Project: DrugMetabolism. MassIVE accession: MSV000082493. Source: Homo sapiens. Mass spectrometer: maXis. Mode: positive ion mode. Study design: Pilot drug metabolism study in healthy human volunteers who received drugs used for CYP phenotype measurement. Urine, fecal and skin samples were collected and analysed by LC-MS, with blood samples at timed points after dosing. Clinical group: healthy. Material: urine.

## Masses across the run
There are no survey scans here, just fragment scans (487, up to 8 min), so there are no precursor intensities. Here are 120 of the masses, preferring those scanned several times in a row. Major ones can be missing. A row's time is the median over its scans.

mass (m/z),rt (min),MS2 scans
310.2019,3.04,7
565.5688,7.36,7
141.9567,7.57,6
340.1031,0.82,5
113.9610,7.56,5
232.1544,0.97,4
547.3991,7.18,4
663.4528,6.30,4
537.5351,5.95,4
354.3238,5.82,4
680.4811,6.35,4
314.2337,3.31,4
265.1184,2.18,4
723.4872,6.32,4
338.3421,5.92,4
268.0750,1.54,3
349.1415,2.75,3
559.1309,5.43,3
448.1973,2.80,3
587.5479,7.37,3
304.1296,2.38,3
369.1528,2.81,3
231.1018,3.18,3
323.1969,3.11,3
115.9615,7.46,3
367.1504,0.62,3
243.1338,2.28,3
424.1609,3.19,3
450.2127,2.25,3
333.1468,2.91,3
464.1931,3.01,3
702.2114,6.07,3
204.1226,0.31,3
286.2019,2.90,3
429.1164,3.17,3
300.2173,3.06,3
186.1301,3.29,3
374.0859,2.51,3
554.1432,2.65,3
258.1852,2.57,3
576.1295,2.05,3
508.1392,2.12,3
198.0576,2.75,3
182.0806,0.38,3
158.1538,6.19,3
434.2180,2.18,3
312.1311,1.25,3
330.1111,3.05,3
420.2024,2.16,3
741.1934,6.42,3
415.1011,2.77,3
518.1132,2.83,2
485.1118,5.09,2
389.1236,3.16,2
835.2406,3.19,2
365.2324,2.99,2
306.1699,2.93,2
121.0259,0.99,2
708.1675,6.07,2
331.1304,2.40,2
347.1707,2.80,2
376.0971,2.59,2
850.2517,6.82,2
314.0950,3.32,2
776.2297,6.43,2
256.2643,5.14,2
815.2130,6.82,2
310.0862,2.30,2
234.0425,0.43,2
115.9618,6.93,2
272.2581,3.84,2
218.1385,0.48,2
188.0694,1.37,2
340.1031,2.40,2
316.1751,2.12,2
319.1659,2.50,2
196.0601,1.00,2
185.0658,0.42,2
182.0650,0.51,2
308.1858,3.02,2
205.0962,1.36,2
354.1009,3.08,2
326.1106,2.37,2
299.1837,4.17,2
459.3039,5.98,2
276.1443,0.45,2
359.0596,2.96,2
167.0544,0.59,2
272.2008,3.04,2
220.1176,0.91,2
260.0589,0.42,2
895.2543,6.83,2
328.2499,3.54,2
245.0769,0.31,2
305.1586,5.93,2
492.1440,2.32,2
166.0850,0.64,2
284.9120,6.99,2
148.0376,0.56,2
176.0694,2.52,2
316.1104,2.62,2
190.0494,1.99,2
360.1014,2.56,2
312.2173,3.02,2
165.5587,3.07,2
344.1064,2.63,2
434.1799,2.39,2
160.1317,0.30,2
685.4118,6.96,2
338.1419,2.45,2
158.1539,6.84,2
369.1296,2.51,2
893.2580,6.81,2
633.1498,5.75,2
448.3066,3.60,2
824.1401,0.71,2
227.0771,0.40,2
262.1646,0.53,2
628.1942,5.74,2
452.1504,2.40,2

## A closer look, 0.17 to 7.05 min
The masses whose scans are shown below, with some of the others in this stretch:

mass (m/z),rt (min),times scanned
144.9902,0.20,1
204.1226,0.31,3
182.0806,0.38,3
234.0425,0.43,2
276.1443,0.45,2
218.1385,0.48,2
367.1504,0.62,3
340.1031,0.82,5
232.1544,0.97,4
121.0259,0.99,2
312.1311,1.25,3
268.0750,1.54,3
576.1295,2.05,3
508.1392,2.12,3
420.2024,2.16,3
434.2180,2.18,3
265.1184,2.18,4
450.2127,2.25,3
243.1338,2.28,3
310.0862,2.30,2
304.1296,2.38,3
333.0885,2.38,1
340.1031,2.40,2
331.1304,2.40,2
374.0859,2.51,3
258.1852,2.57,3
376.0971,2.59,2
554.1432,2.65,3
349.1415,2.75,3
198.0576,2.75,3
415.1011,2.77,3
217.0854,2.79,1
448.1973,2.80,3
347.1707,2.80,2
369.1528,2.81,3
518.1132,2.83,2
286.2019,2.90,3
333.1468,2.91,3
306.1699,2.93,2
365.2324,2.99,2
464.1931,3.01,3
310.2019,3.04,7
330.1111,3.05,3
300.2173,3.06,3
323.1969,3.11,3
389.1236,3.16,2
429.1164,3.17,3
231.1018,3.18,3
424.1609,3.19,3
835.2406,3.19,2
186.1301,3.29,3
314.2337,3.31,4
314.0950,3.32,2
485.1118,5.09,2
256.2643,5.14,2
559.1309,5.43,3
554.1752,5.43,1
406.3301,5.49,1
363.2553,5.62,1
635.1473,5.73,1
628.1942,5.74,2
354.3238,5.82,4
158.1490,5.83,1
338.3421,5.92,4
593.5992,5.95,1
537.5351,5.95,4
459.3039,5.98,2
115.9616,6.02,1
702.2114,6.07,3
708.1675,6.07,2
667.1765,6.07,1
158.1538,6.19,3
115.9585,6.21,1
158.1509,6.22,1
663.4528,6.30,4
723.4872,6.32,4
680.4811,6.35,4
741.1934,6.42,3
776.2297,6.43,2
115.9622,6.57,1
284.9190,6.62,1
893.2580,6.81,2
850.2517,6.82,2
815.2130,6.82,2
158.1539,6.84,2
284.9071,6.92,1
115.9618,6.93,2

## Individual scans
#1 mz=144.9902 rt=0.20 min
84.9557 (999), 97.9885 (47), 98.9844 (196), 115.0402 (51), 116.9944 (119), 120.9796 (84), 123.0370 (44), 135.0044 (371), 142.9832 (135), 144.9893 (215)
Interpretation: Reads as inorganic or metal-containing ion.

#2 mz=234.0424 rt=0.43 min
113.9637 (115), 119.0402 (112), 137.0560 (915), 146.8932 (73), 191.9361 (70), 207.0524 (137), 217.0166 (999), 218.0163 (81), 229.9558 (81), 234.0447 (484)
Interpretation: Precursor loses NH3 to 217.0166. Ion C8H12NO5S+, likely [M+H]+ of C8H11NO5S; structure open. Class: Organic sulfuric acids and derivatives. This scan alone may not settle the call.
Possible structures for C8H11NO5S [M+H]+ (probability): dopamine 3-O-sulfate, NCCc1ccc(O)c(OS(=O)(=O)O)c1 0.36; dopamine 4-O-sulfate, NCCc1ccc(OS(=O)(=O)O)c(O)c1 0.10; none of these 0.54

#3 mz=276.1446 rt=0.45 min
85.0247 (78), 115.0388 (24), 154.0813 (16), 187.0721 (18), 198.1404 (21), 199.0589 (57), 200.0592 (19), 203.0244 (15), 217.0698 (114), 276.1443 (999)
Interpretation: Precursor loses C3H9N to 217.0698. Tentative composition C12H22NO6+. Class: Fatty Acyls.

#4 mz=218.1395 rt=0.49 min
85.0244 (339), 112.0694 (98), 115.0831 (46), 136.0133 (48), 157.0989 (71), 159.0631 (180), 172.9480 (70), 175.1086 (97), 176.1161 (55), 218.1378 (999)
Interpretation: The ion is C10H20NO4+.

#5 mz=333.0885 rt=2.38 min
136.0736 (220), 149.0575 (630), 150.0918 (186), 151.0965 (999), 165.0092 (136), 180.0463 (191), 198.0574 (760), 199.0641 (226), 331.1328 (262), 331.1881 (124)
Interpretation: Ranked ion formulas (unconfirmed): C16H17N2O4S+, score 0.15. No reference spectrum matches.

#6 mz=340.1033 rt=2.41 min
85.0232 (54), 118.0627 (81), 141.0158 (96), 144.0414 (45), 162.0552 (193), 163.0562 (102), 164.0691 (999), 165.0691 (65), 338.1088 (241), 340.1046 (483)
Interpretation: Precursor loses C6H8O6 to 164.0691. Ion C15H18NO8+, likely [M+H]+ of C15H17NO8; structure open. Class: Organooxygen compounds. This scan alone may not settle the call.

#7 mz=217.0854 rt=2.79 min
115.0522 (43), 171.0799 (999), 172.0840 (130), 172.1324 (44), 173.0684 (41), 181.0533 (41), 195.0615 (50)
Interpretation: Precursor loses CH2O2 to 171.0799. Ion C13H13O3+, likely [M+H]+ of C13H12O3; structure open. This scan alone may not settle the call.
Possible structures for C13H12O3 [M+H]+ (probability): 2-(naphthalen-2-yloxy)propanoic acid, CC(Oc1ccc2ccccc2c1)C(=O)O 0.28; spiro[cyclopentane-1,4'-isochromene]-1',3'-dione, O=C1OC(=O)C2(CCCC2)c2ccccc21 0.03; none of these 0.69

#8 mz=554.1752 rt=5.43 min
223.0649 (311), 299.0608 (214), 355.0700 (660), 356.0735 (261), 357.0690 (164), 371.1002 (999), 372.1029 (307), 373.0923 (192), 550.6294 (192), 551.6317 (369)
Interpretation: Reads as siloxane background ion.

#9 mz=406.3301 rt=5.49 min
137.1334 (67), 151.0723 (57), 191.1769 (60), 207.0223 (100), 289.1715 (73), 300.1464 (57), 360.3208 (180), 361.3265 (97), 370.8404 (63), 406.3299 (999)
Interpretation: Precursor loses CH2O2 to 360.3208. Tentative composition C23H45NNaO3+. This ion alone may not settle the call.

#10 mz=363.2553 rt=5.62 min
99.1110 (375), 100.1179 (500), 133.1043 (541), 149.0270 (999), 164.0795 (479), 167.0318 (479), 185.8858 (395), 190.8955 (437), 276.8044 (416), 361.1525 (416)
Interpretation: Tentative composition C22H35O4+. This scan alone may not settle the call. Much of the strong signal is not assigned to this ion.

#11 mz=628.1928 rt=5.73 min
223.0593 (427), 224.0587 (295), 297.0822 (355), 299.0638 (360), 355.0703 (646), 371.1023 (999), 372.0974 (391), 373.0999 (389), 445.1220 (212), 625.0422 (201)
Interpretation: Reads as siloxane background ion.

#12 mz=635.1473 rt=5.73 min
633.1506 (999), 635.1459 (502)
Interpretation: Tentative composition C27H30NaO16+. What was isolated is the M+2 isotope of that ion.

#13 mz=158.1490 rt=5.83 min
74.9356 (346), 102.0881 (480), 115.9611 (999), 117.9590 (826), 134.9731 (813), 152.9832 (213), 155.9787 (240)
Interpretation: Reads as inorganic or metal-containing ion. This scan alone may not settle the call.

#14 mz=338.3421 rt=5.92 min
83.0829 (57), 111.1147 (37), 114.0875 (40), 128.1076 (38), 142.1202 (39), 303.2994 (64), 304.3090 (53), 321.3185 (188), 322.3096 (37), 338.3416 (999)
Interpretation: Assigned product ions: 322.3096 C21H40NO+, 128.1076 C7H14NO+, 111.1147 C8H15+. The ion is C22H44NO+.

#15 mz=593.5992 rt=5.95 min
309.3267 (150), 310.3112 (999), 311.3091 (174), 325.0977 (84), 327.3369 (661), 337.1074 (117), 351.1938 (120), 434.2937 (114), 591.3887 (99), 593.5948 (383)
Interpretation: Tentative composition C38H77N2O2+. This scan alone may not settle the call.
Possible structures for C38H76N2O2 [M+H]+ (probability): CCCCCCCCCCCCCCCCCC(=O)NCCNC(=O)CCCCCCCCCCCCCCCCC 0.24; CC(C)CCCCCCCCCCCCCCC(=O)NCCNC(=O)CCCCCCCCCCCCCCC(C)C 0.03; none of these 0.73

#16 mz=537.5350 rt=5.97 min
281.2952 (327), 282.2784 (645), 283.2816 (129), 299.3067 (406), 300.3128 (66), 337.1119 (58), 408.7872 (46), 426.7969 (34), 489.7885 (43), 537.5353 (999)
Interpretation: Assigned product ions: 299.3067 C18H39N2O+, 282.2784 C18H36NO+, 281.2952 C18H37N2+. [M+H]+ of C34H68N2O2; a weak lead is N-[2-(hexadecanoylamino)ethyl]hexadecanamide, CCCCCCCCCCCCCCCC(=O)NCCNC(=O)CCCCCCCCCCCCCCC or something close to it. Class: Fatty Acyls.

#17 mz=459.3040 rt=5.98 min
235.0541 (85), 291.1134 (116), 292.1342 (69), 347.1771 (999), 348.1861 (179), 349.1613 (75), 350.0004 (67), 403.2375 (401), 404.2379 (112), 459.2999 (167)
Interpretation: Precursor loses C4H8 to 403.2375. Tentative composition C30H39N2O2+. This scan alone may not settle the call.

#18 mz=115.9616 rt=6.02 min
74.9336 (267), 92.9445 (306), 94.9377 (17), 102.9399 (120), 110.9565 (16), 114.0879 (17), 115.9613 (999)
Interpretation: Reads as inorganic or metal-containing ion. This scan alone may not settle the call.

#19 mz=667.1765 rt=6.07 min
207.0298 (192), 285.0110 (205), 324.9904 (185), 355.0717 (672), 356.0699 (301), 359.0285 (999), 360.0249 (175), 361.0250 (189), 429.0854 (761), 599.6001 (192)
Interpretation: Reads as siloxane background ion. This scan alone may not settle the call.

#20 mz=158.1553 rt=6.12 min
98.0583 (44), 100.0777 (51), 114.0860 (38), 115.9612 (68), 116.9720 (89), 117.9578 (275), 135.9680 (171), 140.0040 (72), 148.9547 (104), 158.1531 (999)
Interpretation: Tentative composition C9H20NO+. This scan alone may not settle the call.

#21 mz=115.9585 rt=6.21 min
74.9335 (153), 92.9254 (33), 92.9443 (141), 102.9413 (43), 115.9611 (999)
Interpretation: Reads as inorganic or metal-containing ion.

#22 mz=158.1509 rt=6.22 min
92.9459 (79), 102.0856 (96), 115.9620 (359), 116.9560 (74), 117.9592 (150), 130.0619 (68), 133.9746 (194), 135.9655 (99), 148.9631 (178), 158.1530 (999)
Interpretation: Reads as inorganic or metal-containing ion. This scan alone may not settle the call.

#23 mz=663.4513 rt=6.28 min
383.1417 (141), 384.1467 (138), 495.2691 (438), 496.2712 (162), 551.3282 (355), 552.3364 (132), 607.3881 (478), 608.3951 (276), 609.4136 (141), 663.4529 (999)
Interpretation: Precursor loses 3 H2O to 609.4136, C4H8 to 607.3881. Peaks explained: 607.3881 C38H56O4P+, 551.3282 C34H48O4P+. [M+H]+ of C42H63O4P; a weak lead is Tris(2,4-di-tert-butylphenyl)phosphate, CC(C)(C)c1ccc(OP(=O)(Oc2ccc(C(C)(C)C)cc2C(C)(C)C)Oc2ccc(C(C)(C)C)cc2C(C)(C)C)c(C(C)(C)C)c1 or something close to it. Class: Organic phosphoric acids and derivatives.
Possible structures for C42H63O4P [M+H]+ (probability): Tris(2,4-di-tert-butylphenyl)phosphate, CC(C)(C)c1ccc(OP(=O)(Oc2ccc(C(C)(C)C)cc2C(C)(C)C)Oc2ccc(C(C)(C)C)cc2C(C)(C)C)c(C(C)(C)C)c1 0.47; tris(2,6-ditert-butylphenyl) phosphate, CC(C)(C)c1cccc(C(C)(C)C)c1OP(=O)(Oc1c(C(C)(C)C)cccc1C(C)(C)C)Oc1c(C(C)(C)C)cccc1C(C)(C)C 0.06; none of these 0.47

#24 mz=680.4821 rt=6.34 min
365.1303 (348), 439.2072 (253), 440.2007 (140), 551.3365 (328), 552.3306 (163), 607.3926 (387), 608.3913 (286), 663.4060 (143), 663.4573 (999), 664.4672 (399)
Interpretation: Comes out with scan 23, and the two masses fit one molecule, C42H63O4P, as [M+H]+ there and [M+NH4]+ here. Precursor loses NH3 to 663.4573. [M+NH4]+ of C42H63O4P, probably Tris(2,4-di-tert-butylphenyl)phosphate, CC(C)(C)c1ccc(OP(=O)(Oc2ccc(C(C)(C)C)cc2C(C)(C)C)Oc2ccc(C(C)(C)C)cc2C(C)(C)C)c(C(C)(C)C)c1. Class: Organic phosphoric acids and derivatives. This scan alone may not settle the call.
Possible structures for C42H63O4P [M+NH4]+ (probability): Tris(2,4-di-tert-butylphenyl)phosphate, CC(C)(C)c1ccc(OP(=O)(Oc2ccc(C(C)(C)C)cc2C(C)(C)C)Oc2ccc(C(C)(C)C)cc2C(C)(C)C)c(C(C)(C)C)c1 0.74; none of these 0.26

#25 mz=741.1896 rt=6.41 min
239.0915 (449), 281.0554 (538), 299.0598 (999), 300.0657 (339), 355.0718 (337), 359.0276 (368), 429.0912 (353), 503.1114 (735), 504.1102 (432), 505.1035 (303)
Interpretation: Reads as siloxane background ion.

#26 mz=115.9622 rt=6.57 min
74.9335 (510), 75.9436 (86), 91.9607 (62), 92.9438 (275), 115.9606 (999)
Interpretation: Reads as inorganic or metal-containing ion. This scan alone may not settle the call.

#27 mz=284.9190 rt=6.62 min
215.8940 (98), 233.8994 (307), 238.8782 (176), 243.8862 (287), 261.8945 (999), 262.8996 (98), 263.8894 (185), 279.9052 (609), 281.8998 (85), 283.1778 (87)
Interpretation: Reads as inorganic or metal-containing ion. This scan alone may not settle the call.

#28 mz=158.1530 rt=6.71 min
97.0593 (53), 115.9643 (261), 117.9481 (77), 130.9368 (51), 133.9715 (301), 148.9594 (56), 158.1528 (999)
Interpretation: Reads as inorganic or metal-containing ion.

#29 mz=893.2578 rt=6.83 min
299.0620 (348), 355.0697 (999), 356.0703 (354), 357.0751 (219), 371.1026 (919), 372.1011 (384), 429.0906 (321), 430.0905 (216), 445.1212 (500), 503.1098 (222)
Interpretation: Reads as siloxane background ion. This scan alone may not settle the call.

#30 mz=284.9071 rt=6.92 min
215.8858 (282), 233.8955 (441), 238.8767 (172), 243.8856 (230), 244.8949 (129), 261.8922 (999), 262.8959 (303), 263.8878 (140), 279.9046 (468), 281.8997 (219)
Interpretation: Reads as inorganic or metal-containing ion.

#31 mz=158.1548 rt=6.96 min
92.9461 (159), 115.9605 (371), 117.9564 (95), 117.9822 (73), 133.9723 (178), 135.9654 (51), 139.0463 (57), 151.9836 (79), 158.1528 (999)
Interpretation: Reads as inorganic or metal-containing ion. This scan alone may not settle the call.

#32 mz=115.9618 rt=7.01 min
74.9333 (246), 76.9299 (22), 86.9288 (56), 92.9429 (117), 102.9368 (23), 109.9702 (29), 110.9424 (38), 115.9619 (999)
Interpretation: Reads as inorganic or metal-containing ion. This scan alone may not settle the call.

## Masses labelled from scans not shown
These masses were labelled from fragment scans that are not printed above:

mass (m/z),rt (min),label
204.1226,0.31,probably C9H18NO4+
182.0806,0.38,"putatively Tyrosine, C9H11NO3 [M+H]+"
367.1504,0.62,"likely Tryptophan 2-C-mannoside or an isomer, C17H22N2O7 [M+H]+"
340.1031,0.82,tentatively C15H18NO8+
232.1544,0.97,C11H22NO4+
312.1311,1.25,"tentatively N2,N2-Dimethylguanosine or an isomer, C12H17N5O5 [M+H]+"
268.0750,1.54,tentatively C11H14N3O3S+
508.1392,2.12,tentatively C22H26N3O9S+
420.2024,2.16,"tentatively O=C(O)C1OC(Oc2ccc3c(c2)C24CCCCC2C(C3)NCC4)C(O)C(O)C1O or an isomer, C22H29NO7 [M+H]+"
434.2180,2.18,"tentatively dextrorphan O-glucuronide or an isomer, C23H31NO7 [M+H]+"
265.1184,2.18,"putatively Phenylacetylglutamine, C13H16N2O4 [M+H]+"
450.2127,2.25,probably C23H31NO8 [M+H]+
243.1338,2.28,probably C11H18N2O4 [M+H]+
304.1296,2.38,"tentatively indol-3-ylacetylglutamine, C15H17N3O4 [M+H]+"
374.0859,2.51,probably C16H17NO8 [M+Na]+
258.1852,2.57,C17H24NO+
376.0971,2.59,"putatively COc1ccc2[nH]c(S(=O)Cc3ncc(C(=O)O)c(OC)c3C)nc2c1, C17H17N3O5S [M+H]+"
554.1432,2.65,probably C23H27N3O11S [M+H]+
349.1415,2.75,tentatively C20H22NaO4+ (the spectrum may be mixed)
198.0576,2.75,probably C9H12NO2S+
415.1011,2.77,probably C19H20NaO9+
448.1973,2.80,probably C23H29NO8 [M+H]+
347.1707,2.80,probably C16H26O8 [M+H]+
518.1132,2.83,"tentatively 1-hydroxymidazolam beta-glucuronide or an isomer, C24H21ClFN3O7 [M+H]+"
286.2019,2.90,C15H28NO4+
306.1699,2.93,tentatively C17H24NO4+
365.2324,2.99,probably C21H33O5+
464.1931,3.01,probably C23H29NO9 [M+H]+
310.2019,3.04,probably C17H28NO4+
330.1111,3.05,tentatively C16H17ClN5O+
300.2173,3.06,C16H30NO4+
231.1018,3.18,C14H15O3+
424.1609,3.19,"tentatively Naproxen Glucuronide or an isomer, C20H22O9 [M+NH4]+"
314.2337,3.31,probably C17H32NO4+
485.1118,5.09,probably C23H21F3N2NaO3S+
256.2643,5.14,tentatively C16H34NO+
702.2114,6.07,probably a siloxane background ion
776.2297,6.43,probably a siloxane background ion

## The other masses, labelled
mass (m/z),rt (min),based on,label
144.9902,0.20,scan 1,probably an inorganic or metal-containing ion
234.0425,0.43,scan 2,probably C8H11NO5S [M+H]+
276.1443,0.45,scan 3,tentatively C12H22NO6+
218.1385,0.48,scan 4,probably C10H20NO4+
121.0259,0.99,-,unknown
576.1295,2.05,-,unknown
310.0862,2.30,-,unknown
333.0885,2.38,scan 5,unknown
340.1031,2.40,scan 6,probably C15H17NO8 [M+H]+
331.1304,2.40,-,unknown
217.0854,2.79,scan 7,probably C13H12O3 [M+H]+
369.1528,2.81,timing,probably [M+Na]+ of the molecule that gives 347.1707 (C16H26O8)
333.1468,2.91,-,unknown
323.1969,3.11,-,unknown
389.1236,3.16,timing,probably [M+H-H2O]+ of the molecule that gives 424.1609 (tentatively Naproxen Glucuronide or an isomer)
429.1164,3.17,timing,probably [M+Na]+ of the molecule that gives 424.1609 (tentatively Naproxen Glucuronide or an isomer)
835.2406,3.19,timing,probably [2M+Na]+ of the molecule that gives 424.1609 (tentatively Naproxen Glucuronide or an isomer)
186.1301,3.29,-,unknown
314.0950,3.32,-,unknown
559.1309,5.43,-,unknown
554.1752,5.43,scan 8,probably a siloxane background ion
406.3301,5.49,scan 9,tentatively C23H45NNaO3+
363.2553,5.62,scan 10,tentatively C22H35O4+ (the spectrum may be mixed)
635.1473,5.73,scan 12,perhaps an isotope peak of C27H30NaO16+
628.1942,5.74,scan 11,probably a siloxane background ion
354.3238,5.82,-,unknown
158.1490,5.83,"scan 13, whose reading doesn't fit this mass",unknown
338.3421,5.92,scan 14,probably C22H44NO+
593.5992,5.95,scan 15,tentatively C38H77N2O2+
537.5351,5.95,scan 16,"tentatively N-[2-(hexadecanoylamino)ethyl]hexadecanamide or an isomer, C34H68N2O2 [M+H]+, usually a lab contaminant"
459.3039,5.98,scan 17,tentatively C30H39N2O2+
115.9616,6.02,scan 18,probably an inorganic or metal-containing ion
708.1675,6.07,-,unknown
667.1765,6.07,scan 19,probably a siloxane background ion
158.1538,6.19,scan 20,tentatively C9H20NO+
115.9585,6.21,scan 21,probably an inorganic or metal-containing ion
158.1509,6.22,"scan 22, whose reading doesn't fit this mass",unknown
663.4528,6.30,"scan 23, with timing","probably [M+H]+ of the molecule that gives 680.4811 (likely Tris(2,4-di-tert-butylphenyl)phosphate), usually a lab contaminant"
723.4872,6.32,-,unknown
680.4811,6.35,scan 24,"likely Tris(2,4-di-tert-butylphenyl)phosphate, C42H63O4P [M+NH4]+, usually a lab contaminant"
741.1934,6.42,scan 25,probably a siloxane background ion
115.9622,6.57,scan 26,probably an inorganic or metal-containing ion
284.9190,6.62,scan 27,probably an inorganic or metal-containing ion
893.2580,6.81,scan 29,probably a siloxane background ion
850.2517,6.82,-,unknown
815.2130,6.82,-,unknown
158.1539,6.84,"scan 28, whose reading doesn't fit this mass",unknown
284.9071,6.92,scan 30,probably an inorganic or metal-containing ion
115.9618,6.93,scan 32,probably an inorganic or metal-containing ion

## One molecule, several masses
- At 2.80 min, 2 masses probably come from one molecule, C16H26O8: 347.1707 [M+H]+ and 369.1528 [M+Na]+.
- At 3.19 min, 4 masses probably come from one molecule, tentatively Naproxen Glucuronide or an isomer (C20H22O9): 424.1609 [M+NH4]+, 429.1164 [M+Na]+, 389.1236 [M+H-H2O]+ and 835.2406 [2M+Na]+.
- At 6.35 min, 2 masses probably come from one molecule, likely Tris(2,4-di-tert-butylphenyl)phosphate (C42H63O4P), usually a lab contaminant: 680.4811 [M+NH4]+ and 663.4528 [M+H]+.